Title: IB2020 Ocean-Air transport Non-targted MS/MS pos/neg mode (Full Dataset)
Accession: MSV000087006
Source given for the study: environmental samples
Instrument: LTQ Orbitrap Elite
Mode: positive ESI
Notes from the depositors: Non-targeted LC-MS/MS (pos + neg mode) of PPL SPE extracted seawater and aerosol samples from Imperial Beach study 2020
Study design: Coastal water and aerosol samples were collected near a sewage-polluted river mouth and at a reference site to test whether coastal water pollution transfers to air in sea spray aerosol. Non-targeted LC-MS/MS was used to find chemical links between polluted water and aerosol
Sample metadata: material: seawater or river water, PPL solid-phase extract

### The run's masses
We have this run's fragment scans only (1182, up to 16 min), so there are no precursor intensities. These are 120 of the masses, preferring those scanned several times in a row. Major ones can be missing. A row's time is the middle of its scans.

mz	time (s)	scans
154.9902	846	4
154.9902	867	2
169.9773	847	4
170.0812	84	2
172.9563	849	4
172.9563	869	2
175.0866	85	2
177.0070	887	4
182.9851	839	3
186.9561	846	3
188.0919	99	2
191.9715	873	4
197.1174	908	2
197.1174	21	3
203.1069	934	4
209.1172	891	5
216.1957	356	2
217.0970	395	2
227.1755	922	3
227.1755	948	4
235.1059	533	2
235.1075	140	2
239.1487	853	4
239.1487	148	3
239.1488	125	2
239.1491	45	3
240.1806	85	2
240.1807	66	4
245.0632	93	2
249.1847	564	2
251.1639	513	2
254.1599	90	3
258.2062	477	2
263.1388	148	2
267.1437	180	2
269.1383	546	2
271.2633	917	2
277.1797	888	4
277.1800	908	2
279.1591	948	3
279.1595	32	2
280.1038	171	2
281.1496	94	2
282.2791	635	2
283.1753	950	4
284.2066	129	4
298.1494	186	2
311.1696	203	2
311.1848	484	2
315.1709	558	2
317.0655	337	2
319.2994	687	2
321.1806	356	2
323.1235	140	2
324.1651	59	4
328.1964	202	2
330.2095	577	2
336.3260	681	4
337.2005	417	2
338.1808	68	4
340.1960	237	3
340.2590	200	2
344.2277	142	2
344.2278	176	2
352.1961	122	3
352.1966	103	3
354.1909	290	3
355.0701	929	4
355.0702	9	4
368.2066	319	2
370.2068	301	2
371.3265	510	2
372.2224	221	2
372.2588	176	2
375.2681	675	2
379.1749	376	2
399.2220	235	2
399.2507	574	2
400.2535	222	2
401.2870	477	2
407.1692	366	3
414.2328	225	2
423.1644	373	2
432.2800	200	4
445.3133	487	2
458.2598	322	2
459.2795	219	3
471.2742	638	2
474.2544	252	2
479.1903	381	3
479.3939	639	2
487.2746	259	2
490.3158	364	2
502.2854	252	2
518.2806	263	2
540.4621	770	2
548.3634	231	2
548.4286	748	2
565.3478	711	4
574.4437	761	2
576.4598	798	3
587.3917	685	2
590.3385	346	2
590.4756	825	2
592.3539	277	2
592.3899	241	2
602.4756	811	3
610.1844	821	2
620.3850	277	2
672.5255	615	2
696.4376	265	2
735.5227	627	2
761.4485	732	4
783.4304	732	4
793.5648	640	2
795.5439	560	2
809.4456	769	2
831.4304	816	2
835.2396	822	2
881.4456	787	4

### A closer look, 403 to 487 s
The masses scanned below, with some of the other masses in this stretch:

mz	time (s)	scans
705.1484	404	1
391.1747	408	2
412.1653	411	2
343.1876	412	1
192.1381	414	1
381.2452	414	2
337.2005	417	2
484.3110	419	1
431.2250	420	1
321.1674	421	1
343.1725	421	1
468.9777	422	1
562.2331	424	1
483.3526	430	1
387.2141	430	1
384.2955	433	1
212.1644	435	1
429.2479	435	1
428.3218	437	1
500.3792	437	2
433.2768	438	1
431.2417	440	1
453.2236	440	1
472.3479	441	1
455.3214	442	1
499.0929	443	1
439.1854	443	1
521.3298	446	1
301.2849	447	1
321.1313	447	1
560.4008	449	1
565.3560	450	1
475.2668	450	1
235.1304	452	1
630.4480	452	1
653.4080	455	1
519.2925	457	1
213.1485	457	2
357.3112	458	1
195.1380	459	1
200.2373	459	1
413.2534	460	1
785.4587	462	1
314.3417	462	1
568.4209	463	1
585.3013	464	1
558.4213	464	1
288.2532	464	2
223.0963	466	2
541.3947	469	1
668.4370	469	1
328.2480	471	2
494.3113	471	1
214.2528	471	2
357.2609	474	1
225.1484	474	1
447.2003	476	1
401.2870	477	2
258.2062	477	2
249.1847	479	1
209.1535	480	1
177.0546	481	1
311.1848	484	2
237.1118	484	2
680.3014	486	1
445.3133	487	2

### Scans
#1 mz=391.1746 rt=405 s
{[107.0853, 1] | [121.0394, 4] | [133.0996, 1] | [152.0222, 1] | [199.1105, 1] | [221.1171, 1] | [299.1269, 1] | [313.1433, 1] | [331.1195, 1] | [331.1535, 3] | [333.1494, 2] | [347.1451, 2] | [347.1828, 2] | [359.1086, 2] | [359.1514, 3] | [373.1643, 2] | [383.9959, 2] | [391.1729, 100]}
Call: Likely formula C21H26O7 ([M+H]+, ion C21H27O7+).

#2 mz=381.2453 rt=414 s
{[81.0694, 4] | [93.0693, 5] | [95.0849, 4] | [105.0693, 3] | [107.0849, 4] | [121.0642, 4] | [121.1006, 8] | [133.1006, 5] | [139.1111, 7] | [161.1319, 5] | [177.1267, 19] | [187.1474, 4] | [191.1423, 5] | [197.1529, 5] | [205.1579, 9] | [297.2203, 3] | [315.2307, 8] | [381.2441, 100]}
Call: Ranked ion formulas (unconfirmed): C22H37O3S+ 0.75. Under C22H37O3S+: assigned ions: 315.2307 C21H31O2+, 297.2203 C21H29O+, 205.1579 C14H21O+, 197.1529 C12H21O2+, 191.1423 C13H19O+, 187.1474 C14H19+, 177.1267 C12H17O+, 161.1319 C12H17+, 139.1111 C9H15O+, 133.1006 C10H13+, 121.1006 C9H13+, 121.0642 C8H9O+, 107.0849 C8H11+, 105.0693 C8H9+, 95.0849 C7H11+, 93.0693 C7H9+, 81.0694 C6H9+.

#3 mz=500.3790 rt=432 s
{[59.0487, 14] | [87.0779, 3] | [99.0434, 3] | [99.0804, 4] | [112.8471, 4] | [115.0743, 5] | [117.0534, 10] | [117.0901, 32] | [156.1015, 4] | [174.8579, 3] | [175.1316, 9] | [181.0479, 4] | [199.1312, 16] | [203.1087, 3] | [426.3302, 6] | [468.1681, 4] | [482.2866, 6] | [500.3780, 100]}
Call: Likely PPG (8), CC(O)COC(C)COC(C)COC(C)COC(C)COC(C)COC(C)COC(C)CO (C24H50O9, [M+NH4]+). A better scan would help confirm this.
Assigned peaks: m/z 59.0487 C3H7O+; m/z 99.0434 C5H7O2+; m/z 99.0804 C6H11O+; m/z 115.0743 C6H11O2+; m/z 117.0534 C5H9O3+; m/z 117.0901 C6H13O2+; m/z 156.1015 C8H14NO2+; m/z 175.1316 C9H19O3+; m/z 181.0479 C9H9O4+; m/z 199.1312 C11H19O3+; m/z 500.3780 C24H54NO9+ precursor
Possible structures for C24H50O9 [M+NH4]+ (probability): PPG (8), CC(O)COC(C)COC(C)COC(C)COC(C)COC(C)COC(C)COC(C)CO, p=74%; none of these, p=26%

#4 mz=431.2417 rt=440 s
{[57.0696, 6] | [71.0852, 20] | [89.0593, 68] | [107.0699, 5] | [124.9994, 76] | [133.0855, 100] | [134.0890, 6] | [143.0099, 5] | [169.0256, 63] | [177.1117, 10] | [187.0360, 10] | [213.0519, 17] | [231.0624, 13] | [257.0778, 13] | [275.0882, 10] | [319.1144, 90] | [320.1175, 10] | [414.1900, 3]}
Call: Likely formula C18H39O9P ([M+H]+, ion C18H40O9P+). Likely class: Organic phosphoric acids and derivatives.
Assigned peaks: m/z 57.0696 C4H9+; m/z 71.0852 C5H11+; m/z 89.0593 C4H9O2+; m/z 107.0699 C4H11O3+; m/z 124.9994 C2H6O4P+; m/z 133.0855 C6H13O3+; m/z 143.0099 C2H8O5P+; m/z 169.0256 C4H10O5P+; m/z 177.1117 C8H17O4+; m/z 187.0360 C4H12O6P+; m/z 213.0519 C6H14O6P+; m/z 231.0624 C6H16O7P+; m/z 257.0778 C8H18O7P+; m/z 275.0882 C8H20O8P+; m/z 319.1144 C10H24O9P+
Possible structures for C18H39O9P [M+H]+ (probability): CCCCCCCCOCCOCCOCCOCCOCCOP(=O)(O)O (in silico), p=10%; none of these, p=90%

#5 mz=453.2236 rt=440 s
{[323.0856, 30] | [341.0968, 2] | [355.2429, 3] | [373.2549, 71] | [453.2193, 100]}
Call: Comes out with scan 4, and together they fit one molecule, C18H39O9P, as [M+H]+ there and [M+Na]+ here. The ion is then C18H39NaO9P+.
Assigned peaks: m/z 323.0856 C10H21NaO8P+; m/z 373.2549 C18H38NaO6+ (HPO3 lost); m/z 453.2193 C18H39NaO9P+ precursor
Possible structures for C18H39O9P [M+Na]+ (probability): CCCCCCCCOCCOCCOCCOCCOCCOP(=O)(O)O (in silico), p=13%; CCCCC(CC)COCCOCCOCCOCCOCCOP(=O)(O)O (in silico), p=3%; none of these, p=84%

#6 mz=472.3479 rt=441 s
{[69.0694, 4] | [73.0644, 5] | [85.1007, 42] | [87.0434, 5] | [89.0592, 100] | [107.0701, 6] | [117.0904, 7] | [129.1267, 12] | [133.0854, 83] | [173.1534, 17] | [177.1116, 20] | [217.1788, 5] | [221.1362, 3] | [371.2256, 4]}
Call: Tentatively CCCCCCOCCOCCOCCOCCOCCOCCOCCOCCO (C22H46O9, [M+NH4]+). Likely class: Organooxygen compounds.
Assigned peaks: m/z 69.0694 C5H9+; m/z 73.0644 C4H9O+; m/z 85.1007 C6H13+; m/z 87.0434 C4H7O2+; m/z 89.0592 C4H9O2+; m/z 107.0701 C4H11O3+; m/z 117.0904 C6H13O2+; m/z 129.1267 C8H17O+; m/z 133.0854 C6H13O3+; m/z 173.1534 C10H21O2+; m/z 177.1116 C8H17O4+; m/z 217.1788 C12H25O3+
Possible structures for C22H46O9 [M+NH4]+ (probability): CCCCCCOCCOCCOCCOCCOCCOCCOCCOCCO, p=59%; CCC(C)CCOCCOCCOCCOCCOCCOCCOCCOCCO, p=8%; none of these, p=33%

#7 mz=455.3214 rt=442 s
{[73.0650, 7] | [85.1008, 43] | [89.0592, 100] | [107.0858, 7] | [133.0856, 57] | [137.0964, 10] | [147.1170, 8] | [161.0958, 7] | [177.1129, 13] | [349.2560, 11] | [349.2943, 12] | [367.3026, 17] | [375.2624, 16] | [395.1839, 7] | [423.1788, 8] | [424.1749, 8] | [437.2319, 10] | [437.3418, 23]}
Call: Elutes with scan 6, and the two masses fit one molecule, C22H46O9, as [M+NH4]+ there and [M+H]+ here. So this ion is probably C22H47O9+.
Assigned peaks: m/z 73.0650 C4H9O+; m/z 85.1008 C6H13+; m/z 89.0592 C4H9O2+; m/z 107.0858 C8H11+; m/z 133.0856 C6H13O3+; m/z 137.0964 C9H13O+; m/z 147.1170 C11H15+; m/z 161.0958 C11H13O+; m/z 349.2560 C18H37O6+; m/z 349.2943 C19H41O5+

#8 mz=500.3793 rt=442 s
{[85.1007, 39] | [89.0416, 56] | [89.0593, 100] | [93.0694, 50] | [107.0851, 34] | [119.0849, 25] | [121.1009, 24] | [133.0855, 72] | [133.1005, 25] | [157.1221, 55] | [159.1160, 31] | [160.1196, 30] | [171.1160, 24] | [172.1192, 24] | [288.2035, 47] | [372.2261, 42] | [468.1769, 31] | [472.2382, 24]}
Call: Likely PPG (8), CC(O)COC(C)COC(C)COC(C)COC(C)COC(C)COC(C)COC(C)CO (C24H50O9, [M+NH4]+). Likely class: Organooxygen compounds. A better scan would help confirm this.
Assigned peaks: m/z 85.1007 C6H13+; m/z 89.0593 C4H9O2+ (*COC(C)CO); m/z 93.0694 C7H9+; m/z 107.0851 C8H11+; m/z 119.0849 C9H11+; m/z 121.1009 C9H13+; m/z 133.0855 C6H13O3+; m/z 133.1005 C10H13+; m/z 157.1221 C9H17O2+; m/z 159.1160 C12H15+; m/z 171.1160 C13H15+
Possible structures for C24H50O9 [M+NH4]+ (probability): PPG (8), CC(O)COC(C)COC(C)COC(C)COC(C)COC(C)COC(C)COC(C)CO, p=79%; none of these, p=21%

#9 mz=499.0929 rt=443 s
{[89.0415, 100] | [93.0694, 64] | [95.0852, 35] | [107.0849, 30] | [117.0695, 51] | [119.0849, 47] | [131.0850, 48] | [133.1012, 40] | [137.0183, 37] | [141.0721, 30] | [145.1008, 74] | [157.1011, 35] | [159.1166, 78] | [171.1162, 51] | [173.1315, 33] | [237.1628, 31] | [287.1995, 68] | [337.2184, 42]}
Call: Small ions: 173.1315 C13H17+, 171.1162 C13H15+, 159.1166 C12H15+, 145.1008 C11H13+, 131.0850 C10H11+, 119.0849 C9H11+, 117.0695 C9H9+, 107.0849 C8H11+, 95.0852 C7H11+, 93.0694 C7H9+.

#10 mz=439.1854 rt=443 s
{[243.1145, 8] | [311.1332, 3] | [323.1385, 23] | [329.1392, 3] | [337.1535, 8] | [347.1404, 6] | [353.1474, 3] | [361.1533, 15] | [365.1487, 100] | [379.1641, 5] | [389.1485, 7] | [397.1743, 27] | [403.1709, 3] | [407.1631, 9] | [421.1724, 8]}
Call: Likely formula C24H26N2O6 ([M+H]+, ion C24H27N2O6+).
Assigned peaks: m/z 323.1385 C19H19N2O3+; m/z 337.1535 C20H21N2O3+; m/z 361.1533 C22H21N2O3+ (C2H6O3 lost); m/z 365.1487 C21H21N2O4+ (C3H6O2 lost); m/z 379.1641 C22H23N2O4+ (C2H4O2 lost); m/z 389.1485 C23H21N2O4+; m/z 397.1743 C22H25N2O5+ (C2H2O lost)

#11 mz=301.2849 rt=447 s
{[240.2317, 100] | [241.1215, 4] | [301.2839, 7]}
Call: Likely formula C17H36N2O2 ([M+H]+, ion C17H37N2O2+).
Assigned peaks: m/z 240.2317 C15H30NO+ (C2H7NO lost); m/z 301.2839 C17H37N2O2+ precursor
Possible structures for C17H36N2O2 [M+H]+ (probability): lauramidopropyl dimethylamine oxide, CCCCCCCCCCCC(=O)NCCC[N+](C)(C)[O-], p=49%; none of these, p=51%

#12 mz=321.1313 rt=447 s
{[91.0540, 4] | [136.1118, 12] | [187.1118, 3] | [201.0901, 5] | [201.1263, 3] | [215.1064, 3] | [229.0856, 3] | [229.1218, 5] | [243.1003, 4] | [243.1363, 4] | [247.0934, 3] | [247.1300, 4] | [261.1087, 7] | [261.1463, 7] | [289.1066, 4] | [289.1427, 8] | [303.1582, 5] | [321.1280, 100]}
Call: Neutral losses: C2H4O2 to 261.1087, C2H2O3 to 247.1300. Small ions: 136.1118 C9H14N+, 91.0540 C7H7+. Often a marker: 91.0540 (benzyl or tropylium); isomers are possible.

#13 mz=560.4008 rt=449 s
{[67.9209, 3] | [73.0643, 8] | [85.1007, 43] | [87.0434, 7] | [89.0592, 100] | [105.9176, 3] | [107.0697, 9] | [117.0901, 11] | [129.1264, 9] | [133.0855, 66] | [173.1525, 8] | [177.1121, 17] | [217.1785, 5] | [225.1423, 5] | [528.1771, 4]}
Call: Tentatively CCCCCCOCCOCCOCCOCCOCCOCCOCCOCCOCCOCCO (C26H54O11, [M+NH4]+). Likely class: Organooxygen compounds.
Assigned peaks: m/z 73.0643 C4H9O+; m/z 85.1007 C6H13+; m/z 87.0434 C4H7O2+; m/z 89.0592 C4H9O2+; m/z 107.0697 C4H11O3+; m/z 117.0901 C6H13O2+; m/z 129.1264 C8H17O+; m/z 133.0855 C6H13O3+; m/z 173.1525 C10H21O2+; m/z 177.1121 C8H17O4+; m/z 217.1785 C12H25O3+
Possible structures for C26H54O11 [M+NH4]+ (probability): CCCCCCOCCOCCOCCOCCOCCOCCOCCOCCOCCOCCO, p=52%; CCC(C)CCOCCOCCOCCOCCOCCOCCOCCOCCOCCOCCO (in silico), p=3%; none of these, p=45%

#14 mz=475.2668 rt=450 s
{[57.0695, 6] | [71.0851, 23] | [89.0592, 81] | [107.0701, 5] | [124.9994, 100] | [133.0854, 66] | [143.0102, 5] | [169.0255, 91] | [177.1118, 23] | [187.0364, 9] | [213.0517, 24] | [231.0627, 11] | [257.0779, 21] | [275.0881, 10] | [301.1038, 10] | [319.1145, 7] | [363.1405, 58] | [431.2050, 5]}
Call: Small ions: 133.0854 C6H13O3+, 89.0592 C4H9O2+, 71.0851 C5H11+, 57.0695 C4H9+. Often a marker: 133.0854 (polyethylene glycol unit), 89.0592 (polyethylene glycol unit); isomers are possible. Ranked ion formulas (unconfirmed): C25H40NaO7+ 0.18; C20H44O10P+ 0.16.

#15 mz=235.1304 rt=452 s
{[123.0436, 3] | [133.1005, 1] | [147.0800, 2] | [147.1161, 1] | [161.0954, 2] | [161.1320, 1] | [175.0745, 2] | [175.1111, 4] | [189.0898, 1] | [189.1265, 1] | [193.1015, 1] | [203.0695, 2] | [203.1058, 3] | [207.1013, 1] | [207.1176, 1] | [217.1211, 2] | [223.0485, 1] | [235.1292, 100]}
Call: Best ion formula, uncertain: C12H20NaO3+.

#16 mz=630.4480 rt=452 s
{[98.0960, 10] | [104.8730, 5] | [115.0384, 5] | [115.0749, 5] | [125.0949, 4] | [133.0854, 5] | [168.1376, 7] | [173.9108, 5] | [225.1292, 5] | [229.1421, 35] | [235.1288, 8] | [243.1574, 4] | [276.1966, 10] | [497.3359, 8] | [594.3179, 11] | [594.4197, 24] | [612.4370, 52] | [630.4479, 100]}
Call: Ion formula C36H60N3O6+; adduct and structure open. A better scan would help confirm this.

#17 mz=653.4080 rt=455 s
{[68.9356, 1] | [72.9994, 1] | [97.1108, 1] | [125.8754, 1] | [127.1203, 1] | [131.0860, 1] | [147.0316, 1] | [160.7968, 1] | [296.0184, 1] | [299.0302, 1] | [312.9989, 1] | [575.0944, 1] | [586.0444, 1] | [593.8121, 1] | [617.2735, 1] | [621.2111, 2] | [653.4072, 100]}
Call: Ion formula C30H62NaO13+; adduct and structure open. Another ion of the same compound would help confirm this.

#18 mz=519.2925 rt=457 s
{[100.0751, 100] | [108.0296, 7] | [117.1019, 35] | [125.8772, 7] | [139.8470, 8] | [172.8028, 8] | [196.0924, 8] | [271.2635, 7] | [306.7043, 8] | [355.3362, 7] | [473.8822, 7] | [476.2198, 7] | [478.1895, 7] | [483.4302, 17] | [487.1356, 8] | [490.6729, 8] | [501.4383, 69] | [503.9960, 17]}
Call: Small ions: 117.1019 C5H13N2O+, 100.0751 C5H10NO+.

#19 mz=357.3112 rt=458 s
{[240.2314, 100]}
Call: Ion formula C20H41N2O3+; adduct and structure open.
Assigned peaks: m/z 240.2314 C15H30NO+
Possible structures for C20H41N2O3 [M]+ (probability): CCCCCCCCCCCC(=O)NCCC[N+](C)(C)CC(=O)OC, p=11%; none of these, p=89%

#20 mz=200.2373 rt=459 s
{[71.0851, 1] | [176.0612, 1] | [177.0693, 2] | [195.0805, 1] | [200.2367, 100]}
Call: Best ion formula, uncertain: C13H30N+.

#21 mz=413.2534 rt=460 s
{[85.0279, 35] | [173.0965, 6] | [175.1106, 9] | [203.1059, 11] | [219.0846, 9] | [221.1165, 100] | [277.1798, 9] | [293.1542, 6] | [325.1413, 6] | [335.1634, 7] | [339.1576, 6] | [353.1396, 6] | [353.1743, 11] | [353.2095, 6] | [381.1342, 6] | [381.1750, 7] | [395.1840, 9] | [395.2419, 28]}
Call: Best ion formula, uncertain: C22H37O7+.
Assigned peaks: m/z 85.0279 C4H5O2+; m/z 175.1106 C12H15O+; m/z 203.1059 C13H15O2+; m/z 219.0846 C9H15O6+; m/z 221.1165 C13H17O3+; m/z 395.2419 C22H35O6+ (H2O lost)
Possible structures for C22H36O7 [M+H]+ (probability): CC(C)(C)c1cc(CCC(=O)OCC(CO)(CO)CO)cc(C(C)(C)CO)c1O (in silico), p=8%; CC(C)(C)c1cc(CC(OCC(CO)(CO)CO)C(=O)O)cc(C(C)(C)C)c1O, p=4%; CC(C)(C)c1cc(CCC(=O)OCC(CO)(CO)CO)c(O)c(C(C)(C)C)c1O (in silico), p=3%; none of these, p=85%

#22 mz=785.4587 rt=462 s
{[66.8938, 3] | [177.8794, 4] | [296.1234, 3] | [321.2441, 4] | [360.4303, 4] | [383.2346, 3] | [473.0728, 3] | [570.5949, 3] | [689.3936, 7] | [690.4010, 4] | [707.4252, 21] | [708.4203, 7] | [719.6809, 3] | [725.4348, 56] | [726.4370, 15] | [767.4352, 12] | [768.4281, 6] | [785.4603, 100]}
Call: Neutral losses: NH3 to 768.4281, C2H4O2 to 725.4348.

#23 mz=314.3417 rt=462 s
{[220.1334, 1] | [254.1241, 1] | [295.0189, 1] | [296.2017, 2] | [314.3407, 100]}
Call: Best ion formula, uncertain: C20H44NO+.

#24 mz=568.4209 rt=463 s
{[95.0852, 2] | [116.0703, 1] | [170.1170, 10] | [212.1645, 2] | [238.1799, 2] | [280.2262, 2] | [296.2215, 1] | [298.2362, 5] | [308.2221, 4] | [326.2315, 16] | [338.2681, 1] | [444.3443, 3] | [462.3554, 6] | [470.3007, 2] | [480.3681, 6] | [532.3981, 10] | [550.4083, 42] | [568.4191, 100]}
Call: Best ion formula, uncertain: C32H58NO7+.
Assigned peaks: m/z 95.0852 C7H11+; m/z 170.1170 C9H16NO2+; m/z 238.1799 C14H24NO2+; m/z 280.2262 C17H30NO2+; m/z 298.2362 C17H32NO3+; m/z 326.2315 C18H32NO4+; m/z 462.3554 C28H48NO4+; m/z 532.3981 C32H54NO5+ (2 H2O lost); m/z 550.4083 C32H56NO6+ (H2O lost); m/z 568.4191 C32H58NO7+ precursor

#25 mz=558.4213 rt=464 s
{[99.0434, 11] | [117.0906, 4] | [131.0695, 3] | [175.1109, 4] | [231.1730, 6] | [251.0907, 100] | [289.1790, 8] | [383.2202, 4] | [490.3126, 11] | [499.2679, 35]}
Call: Ion formula C27H60NO10+; adduct and structure open. A better scan would help confirm this.

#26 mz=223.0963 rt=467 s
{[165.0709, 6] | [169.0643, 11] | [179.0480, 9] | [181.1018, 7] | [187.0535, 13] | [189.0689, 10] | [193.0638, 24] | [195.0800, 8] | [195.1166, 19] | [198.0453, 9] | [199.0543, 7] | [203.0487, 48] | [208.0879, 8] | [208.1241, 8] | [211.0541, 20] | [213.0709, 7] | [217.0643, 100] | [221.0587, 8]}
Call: Ion formula C12H15O4+; adduct and structure open. A better scan would help confirm this.

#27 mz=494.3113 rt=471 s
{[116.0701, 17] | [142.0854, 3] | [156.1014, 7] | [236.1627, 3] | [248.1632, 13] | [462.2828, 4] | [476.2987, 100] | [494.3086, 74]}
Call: Ion formula C27H44NO7+; adduct and structure open.
Assigned peaks: m/z 116.0701 C5H10NO2+; m/z 156.1014 C8H14NO2+; m/z 248.1632 C15H22NO2+; m/z 462.2828 C26H40NO6+ (CH4O lost); m/z 476.2987 C27H42NO6+ (H2O lost); m/z 494.3086 C27H44NO7+ precursor

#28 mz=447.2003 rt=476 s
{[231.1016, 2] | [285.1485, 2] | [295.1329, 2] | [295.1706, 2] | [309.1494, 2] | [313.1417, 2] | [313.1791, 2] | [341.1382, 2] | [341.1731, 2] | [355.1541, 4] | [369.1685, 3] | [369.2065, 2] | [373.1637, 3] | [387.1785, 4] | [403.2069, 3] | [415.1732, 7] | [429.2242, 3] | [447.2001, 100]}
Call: Best ion formula, uncertain: C24H31O8+.

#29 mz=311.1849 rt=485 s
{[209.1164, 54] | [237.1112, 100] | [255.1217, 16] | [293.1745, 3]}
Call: Likely formula C17H26O5 ([M+H]+, ion C17H27O5+).
Assigned peaks: m/z 209.1164 C12H17O3+; m/z 237.1112 C13H17O4+ (C4H10O lost); m/z 255.1217 C13H19O5+ (C4H8 lost)

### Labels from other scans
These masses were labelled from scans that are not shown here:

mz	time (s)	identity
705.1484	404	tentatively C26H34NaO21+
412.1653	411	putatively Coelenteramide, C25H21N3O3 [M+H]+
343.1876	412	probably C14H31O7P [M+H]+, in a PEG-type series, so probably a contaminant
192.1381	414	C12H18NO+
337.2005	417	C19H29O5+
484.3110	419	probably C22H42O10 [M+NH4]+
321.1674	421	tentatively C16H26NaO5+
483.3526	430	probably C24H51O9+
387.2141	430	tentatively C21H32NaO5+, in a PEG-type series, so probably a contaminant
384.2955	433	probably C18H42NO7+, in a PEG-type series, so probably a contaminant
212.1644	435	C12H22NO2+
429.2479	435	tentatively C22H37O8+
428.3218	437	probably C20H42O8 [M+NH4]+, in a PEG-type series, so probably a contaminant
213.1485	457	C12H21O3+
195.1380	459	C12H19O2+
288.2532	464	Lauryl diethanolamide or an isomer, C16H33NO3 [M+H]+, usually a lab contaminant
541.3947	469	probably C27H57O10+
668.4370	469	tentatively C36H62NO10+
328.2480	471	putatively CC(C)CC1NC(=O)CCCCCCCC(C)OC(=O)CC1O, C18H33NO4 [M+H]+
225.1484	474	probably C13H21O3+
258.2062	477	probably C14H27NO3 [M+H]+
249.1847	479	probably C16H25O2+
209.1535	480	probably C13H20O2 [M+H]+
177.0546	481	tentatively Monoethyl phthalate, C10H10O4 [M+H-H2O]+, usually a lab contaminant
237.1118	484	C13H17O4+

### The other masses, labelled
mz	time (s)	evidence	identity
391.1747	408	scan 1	probably C21H26O7 [M+H]+
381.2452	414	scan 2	no label
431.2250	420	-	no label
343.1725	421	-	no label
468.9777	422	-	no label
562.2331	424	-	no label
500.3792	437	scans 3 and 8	likely PPG (8), C24H50O9 [M+NH4]+, usually a lab contaminant
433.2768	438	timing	probably [M+Na]+ of the molecule that gives 428.3218 (C20H42O8), in a PEG-type series, so probably a contaminant
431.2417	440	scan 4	probably C18H39O9P [M+H]+, in a PEG-type series, so probably a contaminant
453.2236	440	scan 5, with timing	probably [M+Na]+ of the molecule that gives 431.2417 (C18H39O9P), in a PEG-type series, so probably a contaminant
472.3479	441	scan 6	tentatively CCCCCCOCCOCCOCCOCCOCCOCCOCCOCCO, C22H46O9 [M+NH4]+, usually a lab contaminant
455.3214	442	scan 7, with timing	probably [M+H]+ of the molecule that gives 472.3479 (tentatively CCCCCCOCCOCCOCCOCCOCCOCCOCCOCCO), usually a lab contaminant
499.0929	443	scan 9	no label
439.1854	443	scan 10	probably C24H26N2O6 [M+H]+
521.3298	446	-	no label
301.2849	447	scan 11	probably C17H36N2O2 [M+H]+
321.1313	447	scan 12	no label
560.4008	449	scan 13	tentatively CCCCCCOCCOCCOCCOCCOCCOCCOCCOCCOCCOCCO, C26H54O11 [M+NH4]+, usually a lab contaminant
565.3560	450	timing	probably [M+Na]+ of the molecule that gives 560.4008 (tentatively CCCCCCOCCOCCOCCOCCOCCOCCOCCOCCOCCOCCO), usually a lab contaminant
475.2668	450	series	likely a PEG-type polymer or detergent, one of a series 44.026 Da apart in neutral mass
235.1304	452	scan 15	tentatively C12H20NaO3+
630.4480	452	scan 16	probably C36H60N3O6+
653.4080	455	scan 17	probably C30H62NaO13+
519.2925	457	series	likely a PEG-type polymer or detergent, one of a series 44.026 Da apart in neutral mass
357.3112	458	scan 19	C20H41N2O3+
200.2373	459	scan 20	tentatively C13H30N+
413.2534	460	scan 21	tentatively C22H37O7+
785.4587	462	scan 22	no label
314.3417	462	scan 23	tentatively C20H44NO+
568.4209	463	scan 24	tentatively C32H58NO7+
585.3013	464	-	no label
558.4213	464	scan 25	probably C27H60NO10+
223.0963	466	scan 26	probably C12H15O4+
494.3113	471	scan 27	C27H44NO7+
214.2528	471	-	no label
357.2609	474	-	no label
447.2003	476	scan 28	tentatively C24H31O8+
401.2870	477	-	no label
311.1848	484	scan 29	probably C17H26O5 [M+H]+
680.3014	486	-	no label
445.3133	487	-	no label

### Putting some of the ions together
- At 437 s, 2 masses probably come from one molecule, C20H42O8, in a PEG-type series, so probably a contaminant: 428.3218 [M+NH4]+ and 433.2768 [M+Na]+.
- At 440 s, 2 masses probably come from one molecule, C18H39O9P, in a PEG-type series, so probably a contaminant: 431.2417 [M+H]+ and 453.2236 [M+Na]+.
- At 441 s, 2 masses probably come from one molecule, tentatively CCCCCCOCCOCCOCCOCCOCCOCCOCCOCCO (C22H46O9), usually a lab contaminant: 472.3479 [M+NH4]+ and 455.3214 [M+H]+.
- At 449 s, 2 masses probably come from one molecule, tentatively CCCCCCOCCOCCOCCOCCOCCOCCOCCOCCOCCOCCO (C26H54O11), usually a lab contaminant: 560.4008 [M+NH4]+ and 565.3560 [M+Na]+.